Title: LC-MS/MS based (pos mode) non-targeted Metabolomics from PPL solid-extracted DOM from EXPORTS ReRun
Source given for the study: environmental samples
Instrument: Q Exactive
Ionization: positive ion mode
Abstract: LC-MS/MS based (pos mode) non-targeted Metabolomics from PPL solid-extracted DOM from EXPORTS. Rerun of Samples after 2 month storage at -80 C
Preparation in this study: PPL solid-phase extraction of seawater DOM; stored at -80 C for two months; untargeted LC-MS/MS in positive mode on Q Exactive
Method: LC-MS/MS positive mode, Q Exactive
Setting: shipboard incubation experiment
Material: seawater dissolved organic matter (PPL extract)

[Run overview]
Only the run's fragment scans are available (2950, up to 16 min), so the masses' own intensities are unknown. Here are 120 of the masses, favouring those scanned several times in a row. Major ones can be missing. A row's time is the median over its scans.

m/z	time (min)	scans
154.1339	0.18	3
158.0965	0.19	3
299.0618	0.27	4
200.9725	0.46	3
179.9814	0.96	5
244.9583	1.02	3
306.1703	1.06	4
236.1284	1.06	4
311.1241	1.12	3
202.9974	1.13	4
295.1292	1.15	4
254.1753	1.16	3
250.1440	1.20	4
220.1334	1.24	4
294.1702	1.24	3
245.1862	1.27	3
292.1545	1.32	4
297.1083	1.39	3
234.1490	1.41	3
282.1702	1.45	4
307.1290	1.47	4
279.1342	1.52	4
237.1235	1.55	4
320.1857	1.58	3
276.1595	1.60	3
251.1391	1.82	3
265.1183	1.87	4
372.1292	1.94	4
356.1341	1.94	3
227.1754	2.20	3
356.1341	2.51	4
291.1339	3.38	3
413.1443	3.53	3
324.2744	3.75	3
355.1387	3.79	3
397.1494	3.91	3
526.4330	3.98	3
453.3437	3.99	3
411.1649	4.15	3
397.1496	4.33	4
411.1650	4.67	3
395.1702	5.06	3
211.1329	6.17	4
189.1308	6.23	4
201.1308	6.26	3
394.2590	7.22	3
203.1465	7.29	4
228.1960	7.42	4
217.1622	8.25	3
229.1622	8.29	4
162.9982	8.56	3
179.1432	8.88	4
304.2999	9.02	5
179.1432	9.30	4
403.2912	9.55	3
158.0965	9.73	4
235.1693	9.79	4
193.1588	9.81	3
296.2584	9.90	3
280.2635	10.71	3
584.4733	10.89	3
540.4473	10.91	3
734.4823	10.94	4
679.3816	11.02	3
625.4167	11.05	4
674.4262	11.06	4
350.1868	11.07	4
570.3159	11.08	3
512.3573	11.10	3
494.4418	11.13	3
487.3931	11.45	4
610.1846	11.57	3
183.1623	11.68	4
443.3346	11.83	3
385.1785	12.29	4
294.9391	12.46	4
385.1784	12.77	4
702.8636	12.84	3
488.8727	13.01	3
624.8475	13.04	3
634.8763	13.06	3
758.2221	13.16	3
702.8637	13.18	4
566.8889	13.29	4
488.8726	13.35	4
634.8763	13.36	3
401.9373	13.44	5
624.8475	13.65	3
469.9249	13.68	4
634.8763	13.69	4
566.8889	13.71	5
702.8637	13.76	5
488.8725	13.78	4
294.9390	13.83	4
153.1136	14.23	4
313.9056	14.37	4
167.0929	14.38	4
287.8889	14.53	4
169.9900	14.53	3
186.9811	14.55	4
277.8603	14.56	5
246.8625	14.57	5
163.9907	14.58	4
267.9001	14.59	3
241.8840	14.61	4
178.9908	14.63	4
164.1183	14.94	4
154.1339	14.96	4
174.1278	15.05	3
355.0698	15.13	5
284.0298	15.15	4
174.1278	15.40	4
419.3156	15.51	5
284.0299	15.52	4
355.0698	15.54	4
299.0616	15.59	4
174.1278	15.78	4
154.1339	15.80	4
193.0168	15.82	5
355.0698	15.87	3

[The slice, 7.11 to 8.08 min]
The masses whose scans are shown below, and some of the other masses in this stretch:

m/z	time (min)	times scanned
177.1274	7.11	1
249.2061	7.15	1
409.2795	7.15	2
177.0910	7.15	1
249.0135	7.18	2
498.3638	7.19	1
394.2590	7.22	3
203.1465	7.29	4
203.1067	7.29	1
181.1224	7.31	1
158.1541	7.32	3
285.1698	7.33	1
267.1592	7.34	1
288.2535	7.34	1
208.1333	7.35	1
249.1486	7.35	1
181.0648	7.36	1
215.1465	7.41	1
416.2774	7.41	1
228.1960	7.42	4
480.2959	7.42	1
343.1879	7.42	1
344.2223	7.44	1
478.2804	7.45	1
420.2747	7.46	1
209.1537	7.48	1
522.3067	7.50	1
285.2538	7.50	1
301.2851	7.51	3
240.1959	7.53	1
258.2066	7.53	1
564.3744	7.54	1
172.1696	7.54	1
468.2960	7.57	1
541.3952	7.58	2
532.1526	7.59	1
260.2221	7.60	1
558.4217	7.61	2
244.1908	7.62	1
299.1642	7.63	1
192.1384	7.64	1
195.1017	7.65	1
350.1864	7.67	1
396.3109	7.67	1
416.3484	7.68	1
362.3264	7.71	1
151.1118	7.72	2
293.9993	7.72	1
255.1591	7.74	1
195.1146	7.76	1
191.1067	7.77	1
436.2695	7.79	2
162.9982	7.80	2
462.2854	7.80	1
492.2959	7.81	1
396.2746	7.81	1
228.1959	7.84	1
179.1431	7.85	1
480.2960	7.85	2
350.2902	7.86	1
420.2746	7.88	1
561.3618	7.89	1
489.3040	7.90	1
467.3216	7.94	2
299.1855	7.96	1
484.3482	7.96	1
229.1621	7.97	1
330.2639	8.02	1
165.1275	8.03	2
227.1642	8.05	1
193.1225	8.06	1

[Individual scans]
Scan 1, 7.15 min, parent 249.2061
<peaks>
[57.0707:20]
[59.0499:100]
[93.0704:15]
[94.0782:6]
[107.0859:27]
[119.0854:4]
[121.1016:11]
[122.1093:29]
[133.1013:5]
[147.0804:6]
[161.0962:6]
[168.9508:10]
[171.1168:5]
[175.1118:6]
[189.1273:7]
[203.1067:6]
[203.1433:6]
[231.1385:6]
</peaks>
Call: Likely formula C13H28O4 ([M+H]+, ion C13H29O4+). Estimated probability 0.96. Class: Organooxygen compounds.
Annotated peaks:
  57.0707 = C4H9+
  59.0499 = C3H7O+
  93.0704 = C7H9+
  107.0859 = C8H11+
  119.0854 = C9H11+
  121.1016 = C9H13+
  133.1013 = C10H13+

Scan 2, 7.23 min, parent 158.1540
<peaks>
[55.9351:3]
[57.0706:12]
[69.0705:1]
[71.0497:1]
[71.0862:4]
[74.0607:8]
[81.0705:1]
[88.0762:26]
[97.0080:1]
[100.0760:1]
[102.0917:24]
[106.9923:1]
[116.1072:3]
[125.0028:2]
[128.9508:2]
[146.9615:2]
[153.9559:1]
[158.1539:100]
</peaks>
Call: Likely formula C9H19NO ([M+H]+, ion C9H20NO+). Estimated probability 0.99.
Candidates for C9H19NO [M+H]+, with the chance of each:
  Nonanamide, CCCCCCCCC(N)=O, p=32%
  none of these, p=68%
Annotated peaks:
  57.0706 = C4H9+
  69.0705 = C5H9+
  71.0497 = C4H7O+
  71.0862 = C5H11+
  74.0607 = C3H8NO+
  88.0762 = C4H10NO+
  102.0917 = C5H12NO+
  116.1072 = C6H14NO+
  158.1539 = C9H20NO+ precursor

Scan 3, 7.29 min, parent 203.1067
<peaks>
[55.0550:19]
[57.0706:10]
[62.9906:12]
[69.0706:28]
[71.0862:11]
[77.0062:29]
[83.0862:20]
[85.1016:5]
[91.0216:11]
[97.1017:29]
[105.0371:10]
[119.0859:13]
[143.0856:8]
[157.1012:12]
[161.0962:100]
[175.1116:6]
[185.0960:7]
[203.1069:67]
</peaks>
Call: Ion formula C13H15O2+; adduct and structure open. Estimated probability 1.00.
Annotated peaks:
  55.0550 = C4H7+
  57.0706 = C4H9+
  69.0706 = C5H9+
  71.0862 = C5H11+
  83.0862 = C6H11+
  119.0859 = C9H11+
  143.0856 = C11H11+
  157.1012 = C12H13+
  161.0962 = C11H13O+
  175.1116 = C12H15O+
  185.0960 = C13H13O+
  203.1069 = C13H15O2+ precursor

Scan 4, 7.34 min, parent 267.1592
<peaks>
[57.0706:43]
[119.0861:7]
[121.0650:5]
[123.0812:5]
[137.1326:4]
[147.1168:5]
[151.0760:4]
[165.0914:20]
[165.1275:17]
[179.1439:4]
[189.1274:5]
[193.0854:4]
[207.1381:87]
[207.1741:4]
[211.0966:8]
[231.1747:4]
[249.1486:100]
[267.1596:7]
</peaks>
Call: Ion formula C15H23O4+; adduct and structure open. Estimated probability 0.99.
Annotated peaks:
  57.0706 = C4H9+
  119.0861 = C9H11+
  121.0650 = C8H9O+
  123.0812 = C8H11O+
  147.1168 = C11H15+
  151.0760 = C9H11O2+
  165.0914 = C10H13O2+
  165.1275 = C11H17O+
  179.1439 = C12H19O+
  189.1274 = C13H17O+
  207.1381 = C13H19O2+
  211.0966 = C11H15O4+
  249.1486 = C15H21O3+
  267.1596 = C15H23O4+ precursor

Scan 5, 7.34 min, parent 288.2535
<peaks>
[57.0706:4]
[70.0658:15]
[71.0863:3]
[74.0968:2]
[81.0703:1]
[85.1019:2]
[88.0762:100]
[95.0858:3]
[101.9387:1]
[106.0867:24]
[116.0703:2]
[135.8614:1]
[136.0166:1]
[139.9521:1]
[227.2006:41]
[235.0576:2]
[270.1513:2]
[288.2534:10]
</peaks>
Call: [M+H]+ of Lauryl diethanolamide (C16H33NO3); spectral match. CCCCCCCCCCCC(=O)N(CCO)CCO Chain isomers are possible. Class: Fatty Acyls.
Annotated peaks:
  70.0658 = C4H8N+
  71.0863 = C5H11+
  81.0703 = C6H9+
  85.1019 = C6H13+
  88.0762 = C4H10NO+
  95.0858 = C7H11+
  106.0867 = C4H12NO2+
  227.2006 = C14H27O2+
  288.2534 = C16H34NO3+ precursor

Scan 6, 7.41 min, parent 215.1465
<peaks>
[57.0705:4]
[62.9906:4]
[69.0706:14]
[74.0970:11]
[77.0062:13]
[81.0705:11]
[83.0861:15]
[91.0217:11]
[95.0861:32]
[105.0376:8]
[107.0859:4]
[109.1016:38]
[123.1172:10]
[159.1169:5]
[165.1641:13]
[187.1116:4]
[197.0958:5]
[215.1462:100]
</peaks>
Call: Ion formula probably C12H23OS+. Estimated probability 0.82.
Annotated peaks:
  57.0705 = C4H9+
  62.9906 = CH3OS+
  69.0706 = C5H9+
  77.0062 = C2H5OS+
  81.0705 = C6H9+
  83.0861 = C6H11+
  91.0217 = C3H7OS+
  95.0861 = C7H11+
  105.0376 = C4H9OS+
  107.0859 = C8H11+
  109.1016 = C8H13+
  123.1172 = C9H15+
  165.1641 = C12H21+
  215.1462 = C12H23OS+ precursor

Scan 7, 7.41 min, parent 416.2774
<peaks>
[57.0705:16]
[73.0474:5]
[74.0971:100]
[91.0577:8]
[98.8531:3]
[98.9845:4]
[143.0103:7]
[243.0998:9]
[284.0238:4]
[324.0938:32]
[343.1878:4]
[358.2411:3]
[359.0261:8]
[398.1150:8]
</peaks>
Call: Ion formula C18H43NO7P+; adduct and structure open. Estimated probability 0.99.
Annotated peaks:
  57.0705 = C4H9+
  143.0103 = C2H8O5P+
  243.0998 = C8H20O6P+

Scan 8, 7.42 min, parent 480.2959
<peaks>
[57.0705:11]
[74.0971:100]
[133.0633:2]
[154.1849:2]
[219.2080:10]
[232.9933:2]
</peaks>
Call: Ion formula probably C26H42NO7+. Another ion of the same compound would help confirm this. Estimated probability 0.67.
Annotated peaks:
  57.0705 = C4H9+
  74.0971 = C4H12N+

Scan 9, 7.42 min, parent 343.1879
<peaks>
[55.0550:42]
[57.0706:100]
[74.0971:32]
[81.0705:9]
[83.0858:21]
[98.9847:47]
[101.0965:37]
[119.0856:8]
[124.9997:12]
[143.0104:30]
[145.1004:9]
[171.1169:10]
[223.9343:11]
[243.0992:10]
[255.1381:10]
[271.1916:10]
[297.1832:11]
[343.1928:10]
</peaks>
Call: Likely formula C14H31O7P ([M+H]+, ion C14H32O7P+). Estimated probability 0.96.
Candidates for C14H31O7P [M+H]+, with the chance of each:
  bis(2-butoxyethyl) 2-hydroxyethyl phosphate, CCCCOCCOP(=O)(OCCO)OCCOCCCC, p=24%
  CCCCOCCOCCOP(=O)(O)OCCOCCCC (in silico), p=5%
  none of these, p=71%
Annotated peaks:
  55.0550 = C4H7+
  57.0706 = C4H9+
  81.0705 = C6H9+
  83.0858 = C6H11+
  98.9847 = H4O4P+
  101.0965 = C6H13O+
  119.0856 = C9H11+
  124.9997 = C2H6O4P+
  143.0104 = C2H8O5P+
  171.1169 = C13H15+
  243.0992 = C8H20O6P+
  297.1832 = C13H30O5P+
  343.1928 = C14H32O7P+ precursor

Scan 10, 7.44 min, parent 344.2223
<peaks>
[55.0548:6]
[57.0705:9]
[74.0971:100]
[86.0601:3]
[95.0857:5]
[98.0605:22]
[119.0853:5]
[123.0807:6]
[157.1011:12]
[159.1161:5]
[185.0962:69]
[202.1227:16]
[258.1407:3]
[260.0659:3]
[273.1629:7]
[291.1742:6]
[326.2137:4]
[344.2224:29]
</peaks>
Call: Ion formula probably C21H30NO3+. Estimated probability 0.85.
Annotated peaks:
  55.0548 = C4H7+
  57.0705 = C4H9+
  74.0971 = C4H12N+
  95.0857 = C7H11+
  98.0605 = C5H8NO+
  119.0853 = C9H11+
  123.0807 = C8H11O+
  157.1011 = C12H13+
  185.0962 = C13H13O+
  202.1227 = C13H16NO+
  291.1742 = C21H23O+
  344.2224 = C21H30NO3+ precursor

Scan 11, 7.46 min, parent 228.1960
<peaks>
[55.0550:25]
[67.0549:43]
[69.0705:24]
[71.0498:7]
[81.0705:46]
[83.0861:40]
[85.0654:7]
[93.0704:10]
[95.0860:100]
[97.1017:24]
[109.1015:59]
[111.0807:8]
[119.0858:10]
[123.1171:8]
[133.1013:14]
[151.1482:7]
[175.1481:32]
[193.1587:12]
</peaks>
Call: Ion formula C13H26NO2+; adduct and structure open. Estimated probability 1.00.
Annotated peaks:
  55.0550 = C4H7+
  67.0549 = C5H7+
  69.0705 = C5H9+
  71.0498 = C4H7O+
  81.0705 = C6H9+
  83.0861 = C6H11+
  85.0654 = C5H9O+
  93.0704 = C7H9+
  95.0860 = C7H11+
  97.1017 = C7H13+
  109.1015 = C8H13+
  111.0807 = C7H11O+
  119.0858 = C9H11+
  123.1171 = C9H15+
  133.1013 = C10H13+
  151.1482 = C11H19+
  175.1481 = C13H19+
  193.1587 = C13H21O+

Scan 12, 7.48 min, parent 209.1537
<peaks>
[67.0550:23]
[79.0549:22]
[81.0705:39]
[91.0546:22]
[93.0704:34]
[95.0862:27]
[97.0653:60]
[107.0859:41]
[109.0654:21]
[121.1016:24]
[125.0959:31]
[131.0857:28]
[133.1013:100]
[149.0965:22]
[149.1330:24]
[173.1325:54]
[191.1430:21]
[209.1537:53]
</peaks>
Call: Ion formula C13H21O2+; adduct and structure open. Estimated probability 1.00.
Annotated peaks:
  67.0550 = C5H7+
  79.0549 = C6H7+
  81.0705 = C6H9+
  91.0546 = C7H7+
  93.0704 = C7H9+
  95.0862 = C7H11+
  97.0653 = C6H9O+
  107.0859 = C8H11+
  109.0654 = C7H9O+
  121.1016 = C9H13+
  125.0959 = C8H13O+
  131.0857 = C10H11+
  133.1013 = C10H13+
  149.0965 = C10H13O+
  149.1330 = C11H17+
  173.1325 = C13H17+
  191.1430 = C13H19O+
  209.1537 = C13H21O2+ precursor

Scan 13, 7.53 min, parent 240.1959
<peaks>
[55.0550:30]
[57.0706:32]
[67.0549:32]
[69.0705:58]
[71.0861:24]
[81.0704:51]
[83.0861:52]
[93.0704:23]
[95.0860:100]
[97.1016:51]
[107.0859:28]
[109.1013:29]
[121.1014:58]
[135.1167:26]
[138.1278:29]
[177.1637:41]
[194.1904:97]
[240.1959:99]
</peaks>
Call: Ion formula C14H26NO2+; adduct and structure open. Estimated probability 1.00.
Annotated peaks:
  55.0550 = C4H7+
  57.0706 = C4H9+
  67.0549 = C5H7+
  69.0705 = C5H9+
  71.0861 = C5H11+
  81.0704 = C6H9+
  83.0861 = C6H11+
  93.0704 = C7H9+
  95.0860 = C7H11+
  97.1016 = C7H13+
  107.0859 = C8H11+
  109.1013 = C8H13+
  121.1014 = C9H13+
  135.1167 = C10H15+
  138.1278 = C9H16N+
  177.1637 = C13H21+
  194.1904 = C13H24N+
  240.1959 = C14H26NO2+ precursor

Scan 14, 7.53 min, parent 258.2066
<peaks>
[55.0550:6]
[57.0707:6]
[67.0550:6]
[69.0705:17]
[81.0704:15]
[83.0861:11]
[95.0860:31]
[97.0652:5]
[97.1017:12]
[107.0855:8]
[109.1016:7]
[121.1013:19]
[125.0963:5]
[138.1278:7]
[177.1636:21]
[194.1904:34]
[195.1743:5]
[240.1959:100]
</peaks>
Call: Likely formula C14H27NO3 ([M+H]+, ion C14H28NO3+). Estimated probability 0.97. Class: Fatty Acyls.
Candidates for C14H27NO3 [M+H]+, with the chance of each:
  14-amino-14-oxotetradecanoic acid, NC(=O)CCCCCCCCCCCCC(=O)O (in silico), p=12%
  14-amino-7-oxotetradecanoic acid, NCCCCCCCC(=O)CCCCCC(=O)O, p=6%
  none of these, p=82%
Annotated peaks:
  55.0550 = C4H7+
  57.0707 = C4H9+
  67.0550 = C5H7+
  69.0705 = C5H9+
  81.0704 = C6H9+
  83.0861 = C6H11+
  95.0860 = C7H11+
  97.0652 = C6H9O+
  97.1017 = C7H13+
  107.0855 = C8H11+
  109.1016 = C8H13+
  121.1013 = C9H13+
  125.0963 = C8H13O+
  138.1278 = C9H16N+
  177.1636 = C13H21+
  194.1904 = C13H24N+
  195.1743 = C13H23O+
  240.1959 = C14H26NO2+

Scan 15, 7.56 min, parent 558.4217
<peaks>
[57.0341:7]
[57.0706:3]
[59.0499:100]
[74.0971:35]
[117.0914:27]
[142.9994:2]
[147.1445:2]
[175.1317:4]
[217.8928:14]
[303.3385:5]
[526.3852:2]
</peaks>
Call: Ion formula C27H60NO10+; adduct and structure open. Estimated probability 0.97. Class: Organooxygen compounds.
Annotated peaks:
  57.0341 = C3H5O+
  59.0499 = C3H7O+
  117.0914 = C6H13O2+

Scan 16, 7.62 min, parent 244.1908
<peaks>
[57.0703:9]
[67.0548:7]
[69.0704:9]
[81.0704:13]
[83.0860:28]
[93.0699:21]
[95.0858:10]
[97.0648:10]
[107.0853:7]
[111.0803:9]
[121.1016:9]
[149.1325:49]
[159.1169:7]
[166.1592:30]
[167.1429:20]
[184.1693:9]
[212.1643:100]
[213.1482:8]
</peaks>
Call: Likely formula C13H25NO3 ([M+H]+, ion C13H26NO3+). Estimated probability 0.97. Class: Fatty Acyls.
Annotated peaks:
  57.0703 = C4H9+
  67.0548 = C5H7+
  69.0704 = C5H9+
  81.0704 = C6H9+
  83.0860 = C6H11+
  93.0699 = C7H9+
  95.0858 = C7H11+
  97.0648 = C6H9O+
  107.0853 = C8H11+
  111.0803 = C7H11O+
  121.1016 = C9H13+
  149.1325 = C11H17+
  159.1169 = C12H15+
  166.1592 = C11H20N+
  167.1429 = C11H19O+
  184.1693 = C11H22NO+
  212.1643 = C12H22NO2+
  213.1482 = C12H21O3+

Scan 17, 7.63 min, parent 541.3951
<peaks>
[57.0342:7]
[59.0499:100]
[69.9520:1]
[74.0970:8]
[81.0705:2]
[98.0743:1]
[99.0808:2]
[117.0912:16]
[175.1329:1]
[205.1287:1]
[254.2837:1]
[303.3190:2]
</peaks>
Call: Neutral formula C27H56O10 ([M+H]+); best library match PPG (9), SMILES CC(O)COC(C)COC(C)COC(C)COC(C)COC(C)COC(C)COC(C)COC(C)CO.
Annotated peaks:
  57.0342 = C3H5O+
  59.0499 = C3H7O+
  99.0808 = C6H11O+
  117.0912 = C6H13O2+
  175.1329 = C9H19O3+

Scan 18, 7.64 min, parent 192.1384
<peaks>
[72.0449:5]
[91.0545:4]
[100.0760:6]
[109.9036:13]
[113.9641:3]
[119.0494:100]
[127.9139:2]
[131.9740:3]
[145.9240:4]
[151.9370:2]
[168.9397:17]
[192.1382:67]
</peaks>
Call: Ion formula C12H18NO+; adduct and structure open. Estimated probability 1.00. Class: Benzene and substituted derivatives.
Annotated peaks:
  72.0449 = C3H6NO+
  100.0760 = C5H10NO+
  119.0494 = C8H7O+
  192.1382 = C12H18NO+ precursor

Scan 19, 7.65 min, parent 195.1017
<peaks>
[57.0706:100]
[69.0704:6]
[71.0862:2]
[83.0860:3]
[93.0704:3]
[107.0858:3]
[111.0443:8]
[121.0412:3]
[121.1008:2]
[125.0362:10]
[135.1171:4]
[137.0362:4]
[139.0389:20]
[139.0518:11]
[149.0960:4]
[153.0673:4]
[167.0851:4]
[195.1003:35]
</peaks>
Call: Likely formula C11H14O3 ([M+H]+, ion C11H15O3+). Estimated probability 0.91.
Annotated peaks:
  57.0706 = C4H9+
  69.0704 = C5H9+
  111.0443 = C6H7O2+
  139.0389 = C7H7O3+
  195.1003 = C11H15O3+ precursor

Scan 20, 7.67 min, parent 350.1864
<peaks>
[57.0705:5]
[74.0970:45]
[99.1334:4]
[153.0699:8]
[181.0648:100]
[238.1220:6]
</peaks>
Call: Ion formula probably C21H24N3O2+. Estimated probability 0.68.
Annotated peaks:
  57.0705 = C4H9+
  74.0970 = C4H12N+
  153.0699 = C12H9+
  181.0648 = C13H9O+

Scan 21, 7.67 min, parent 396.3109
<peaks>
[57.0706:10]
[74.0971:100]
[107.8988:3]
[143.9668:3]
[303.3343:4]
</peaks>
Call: Ion formula C23H42NO4+; adduct and structure open. Estimated probability 0.97.
Annotated peaks:
  57.0706 = C4H9+
  74.0971 = C4H12N+

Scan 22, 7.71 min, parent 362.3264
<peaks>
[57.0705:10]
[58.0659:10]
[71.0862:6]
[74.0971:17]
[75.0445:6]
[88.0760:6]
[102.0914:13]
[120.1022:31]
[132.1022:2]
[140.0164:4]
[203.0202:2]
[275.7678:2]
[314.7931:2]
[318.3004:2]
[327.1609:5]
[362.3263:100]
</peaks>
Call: Ion formula C20H44NO4+; adduct and structure open. Estimated probability 1.00. Class: Organonitrogen compounds.
Annotated peaks:
  57.0705 = C4H9+
  58.0659 = C3H8N+
  71.0862 = C5H11+
  74.0971 = C4H12N+
  75.0445 = C3H7O2+
  88.0760 = C4H10NO+
  102.0914 = C5H12NO+
  120.1022 = C5H14NO2+
  132.1022 = C6H14NO2+
  318.3004 = C18H40NO3+
  362.3263 = C20H44NO4+ precursor

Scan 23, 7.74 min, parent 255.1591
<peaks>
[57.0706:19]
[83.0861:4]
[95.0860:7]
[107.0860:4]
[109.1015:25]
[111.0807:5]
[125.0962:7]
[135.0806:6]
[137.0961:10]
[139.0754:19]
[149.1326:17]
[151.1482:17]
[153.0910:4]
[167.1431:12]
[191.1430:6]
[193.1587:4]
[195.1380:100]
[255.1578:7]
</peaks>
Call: Likely formula C14H22O4 ([M+H]+, ion C14H23O4+). Estimated probability 0.91.
Annotated peaks:
  57.0706 = C4H9+
  95.0860 = C7H11+
  109.1015 = C8H13+
  111.0807 = C7H11O+
  125.0962 = C8H13O+
  135.0806 = C9H11O+
  137.0961 = C9H13O+
  139.0754 = C8H11O2+
  149.1326 = C11H17+
  151.1482 = C11H19+
  153.0910 = C9H13O2+
  167.1431 = C11H19O+
  191.1430 = C13H19O+
  193.1587 = C13H21O+
  195.1380 = C12H19O2+
  255.1578 = C14H23O4+ precursor

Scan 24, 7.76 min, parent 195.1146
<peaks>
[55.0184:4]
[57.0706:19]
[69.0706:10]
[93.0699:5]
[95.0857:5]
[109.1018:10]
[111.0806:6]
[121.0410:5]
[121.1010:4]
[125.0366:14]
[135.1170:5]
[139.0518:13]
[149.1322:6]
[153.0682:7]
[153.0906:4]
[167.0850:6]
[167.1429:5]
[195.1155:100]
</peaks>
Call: Likely formula C8H19O3P ([M+H]+, ion C8H20O3P+). Estimated probability 0.94. Class: Organic phosphonic acids and derivatives.
Candidates for C8H19O3P [M+H]+, with the chance of each:
  Octylphosphonic acid, CCCCCCCCP(=O)(O)O, p=26%
  none of these, p=74%
Annotated peaks:
  57.0706 = C4H9+
  69.0706 = C5H9+
  93.0699 = C7H9+
  95.0857 = C7H11+
  109.1018 = C8H13+
  125.0366 = C3H10O3P+
  139.0518 = C4H12O3P+
  153.0682 = C5H14O3P+
  195.1155 = C8H20O3P+ precursor

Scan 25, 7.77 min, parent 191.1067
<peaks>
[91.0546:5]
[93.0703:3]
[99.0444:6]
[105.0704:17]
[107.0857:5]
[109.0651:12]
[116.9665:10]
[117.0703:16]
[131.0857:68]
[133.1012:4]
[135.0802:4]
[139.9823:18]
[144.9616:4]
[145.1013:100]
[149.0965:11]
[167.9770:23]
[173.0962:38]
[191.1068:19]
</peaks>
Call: Ion formula C12H15O2+; adduct and structure open. Estimated probability 1.00.
Annotated peaks:
  91.0546 = C7H7+
  99.0444 = C5H7O2+
  105.0704 = C8H9+
  107.0857 = C8H11+
  109.0651 = C7H9O+
  117.0703 = C9H9+
  131.0857 = C10H11+
  145.1013 = C11H13+
  149.0965 = C10H13O+
  173.0962 = C12H13O+
  191.1068 = C12H15O2+ precursor

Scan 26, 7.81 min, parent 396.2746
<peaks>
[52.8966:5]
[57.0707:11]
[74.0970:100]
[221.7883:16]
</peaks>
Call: Ion formula C22H38NO5+; adduct and structure open. Estimated probability 0.97.
Candidates for C22H37NO5 [M+H]+, with the chance of each:
  2-[1-(diethylamino)octyl]-3,4,5-trimethoxybenzoic acid, CCCCCCCC(c1c(C(=O)O)cc(OC)c(OC)c1OC)N(CC)CC, p=27%
  none of these, p=73%
Annotated peaks:
  57.0707 = C4H9+
  74.0970 = C4H12N+

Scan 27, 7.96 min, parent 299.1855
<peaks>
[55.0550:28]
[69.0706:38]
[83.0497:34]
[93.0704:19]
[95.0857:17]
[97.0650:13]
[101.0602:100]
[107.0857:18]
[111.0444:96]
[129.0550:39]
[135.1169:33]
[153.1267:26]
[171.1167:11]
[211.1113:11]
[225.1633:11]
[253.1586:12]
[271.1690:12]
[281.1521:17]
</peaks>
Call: Ion formula C16H27O5+; adduct and structure open. Estimated probability 1.00.
Annotated peaks:
  55.0550 = C4H7+
  69.0706 = C5H9+
  83.0497 = C5H7O+
  93.0704 = C7H9+
  95.0857 = C7H11+
  97.0650 = C6H9O+
  101.0602 = C5H9O2+
  107.0857 = C8H11+
  111.0444 = C6H7O2+
  129.0550 = C6H9O3+
  135.1169 = C10H15+
  171.1167 = C13H15+
  211.1113 = C15H15O+

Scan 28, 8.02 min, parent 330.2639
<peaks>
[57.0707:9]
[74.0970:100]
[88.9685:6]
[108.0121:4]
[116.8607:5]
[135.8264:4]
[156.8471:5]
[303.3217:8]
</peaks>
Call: By mass alone: 74.0970 C4H12N+. Tentative formulas, best first: C18H36NO4+ 0.47.

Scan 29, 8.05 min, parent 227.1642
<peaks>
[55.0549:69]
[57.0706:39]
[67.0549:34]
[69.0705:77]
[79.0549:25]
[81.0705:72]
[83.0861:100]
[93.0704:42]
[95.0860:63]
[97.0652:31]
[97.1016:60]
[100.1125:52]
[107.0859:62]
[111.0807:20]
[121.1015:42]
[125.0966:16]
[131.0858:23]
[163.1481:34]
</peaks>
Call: Ion formula C13H23O3+; adduct and structure open. Estimated probability 1.00.
Annotated peaks:
  55.0549 = C4H7+
  57.0706 = C4H9+
  67.0549 = C5H7+
  69.0705 = C5H9+
  79.0549 = C6H7+
  81.0705 = C6H9+
  83.0861 = C6H11+
  93.0704 = C7H9+
  95.0860 = C7H11+
  97.0652 = C6H9O+
  97.1016 = C7H13+
  107.0859 = C8H11+
  111.0807 = C7H11O+
  121.1015 = C9H13+
  125.0966 = C8H13O+
  131.0858 = C10H11+
  163.1481 = C12H19+

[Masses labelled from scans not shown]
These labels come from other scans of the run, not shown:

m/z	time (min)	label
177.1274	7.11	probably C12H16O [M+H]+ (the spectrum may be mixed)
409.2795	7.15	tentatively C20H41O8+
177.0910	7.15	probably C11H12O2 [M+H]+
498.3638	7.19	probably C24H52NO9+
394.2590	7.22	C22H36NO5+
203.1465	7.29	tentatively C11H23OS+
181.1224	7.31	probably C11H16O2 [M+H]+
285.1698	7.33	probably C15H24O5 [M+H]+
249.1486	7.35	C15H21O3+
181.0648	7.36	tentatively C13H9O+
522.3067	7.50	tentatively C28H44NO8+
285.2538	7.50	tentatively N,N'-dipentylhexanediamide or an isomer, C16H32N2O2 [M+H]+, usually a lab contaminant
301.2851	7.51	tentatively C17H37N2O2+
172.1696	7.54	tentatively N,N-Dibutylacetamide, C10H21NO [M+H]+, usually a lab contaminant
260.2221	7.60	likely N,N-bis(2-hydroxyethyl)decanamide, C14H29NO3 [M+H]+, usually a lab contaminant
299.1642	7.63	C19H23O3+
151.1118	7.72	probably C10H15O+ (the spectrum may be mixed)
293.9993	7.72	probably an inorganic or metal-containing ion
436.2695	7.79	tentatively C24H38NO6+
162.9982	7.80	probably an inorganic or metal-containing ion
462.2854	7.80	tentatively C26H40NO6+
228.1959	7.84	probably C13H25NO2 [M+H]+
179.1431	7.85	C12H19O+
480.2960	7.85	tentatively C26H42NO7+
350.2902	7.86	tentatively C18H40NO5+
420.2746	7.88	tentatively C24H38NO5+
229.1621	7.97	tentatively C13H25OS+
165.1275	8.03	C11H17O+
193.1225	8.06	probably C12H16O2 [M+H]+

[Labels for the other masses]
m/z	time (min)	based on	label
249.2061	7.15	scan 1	probably C13H28O4 [M+H]+
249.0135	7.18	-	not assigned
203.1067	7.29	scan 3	C13H15O2+
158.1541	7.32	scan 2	probably C9H19NO [M+H]+
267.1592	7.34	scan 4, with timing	probably [M+H-H2O]+ of the molecule that gives 285.1698 (C15H24O5)
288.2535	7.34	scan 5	putatively Lauryl diethanolamide or an isomer, C16H33NO3 [M+H]+, usually a lab contaminant
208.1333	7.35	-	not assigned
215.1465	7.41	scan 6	tentatively C12H23OS+
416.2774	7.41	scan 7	C18H43NO7P+
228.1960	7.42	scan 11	C13H26NO2+
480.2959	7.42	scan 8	tentatively C26H42NO7+
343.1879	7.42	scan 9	probably C14H31O7P [M+H]+
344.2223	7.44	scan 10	tentatively C21H30NO3+
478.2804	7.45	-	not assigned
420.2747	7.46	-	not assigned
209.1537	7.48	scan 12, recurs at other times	C13H21O2+ (perhaps background, or a peak's tail)
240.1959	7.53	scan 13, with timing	probably [M+H-H2O]+ of the molecule that gives 258.2066 (C14H27NO3)
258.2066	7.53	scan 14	probably C14H27NO3 [M+H]+
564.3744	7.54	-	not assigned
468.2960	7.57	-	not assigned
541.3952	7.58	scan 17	putatively PPG (9), C27H56O10 [M+H]+, usually a lab contaminant
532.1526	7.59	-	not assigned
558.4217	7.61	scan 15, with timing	probably [M+NH4]+ of the molecule that gives 541.3952 (putatively PPG (9)), usually a lab contaminant
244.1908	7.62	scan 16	probably C13H25NO3 [M+H]+
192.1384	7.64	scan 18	C12H18NO+
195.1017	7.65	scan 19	probably C11H14O3 [M+H]+
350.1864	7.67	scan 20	tentatively C21H24N3O2+
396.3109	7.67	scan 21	C23H42NO4+
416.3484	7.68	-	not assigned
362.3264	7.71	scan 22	C20H44NO4+
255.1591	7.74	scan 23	probably C14H22O4 [M+H]+
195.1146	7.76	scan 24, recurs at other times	probably C8H19O3P [M+H]+ (perhaps background, or a peak's tail)
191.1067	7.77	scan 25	C12H15O2+
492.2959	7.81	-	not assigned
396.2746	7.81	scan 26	C22H38NO5+
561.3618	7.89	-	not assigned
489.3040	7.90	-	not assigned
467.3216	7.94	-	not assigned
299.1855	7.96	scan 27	C16H27O5+
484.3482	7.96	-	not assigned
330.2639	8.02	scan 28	not assigned
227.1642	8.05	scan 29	C13H23O3+

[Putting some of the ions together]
- At 7.33 min, 2 masses probably come from one molecule, C15H24O5: 285.1698 [M+H]+ and 267.1592 [M+H-H2O]+.
- At 7.53 min, 2 masses probably come from one molecule, C14H27NO3: 258.2066 [M+H]+ and 240.1959 [M+H-H2O]+.
- At 7.58 min, 2 masses probably come from one molecule, putatively PPG (9) (C27H56O10), usually a lab contaminant: 541.3952 [M+H]+ and 558.4217 [M+NH4]+.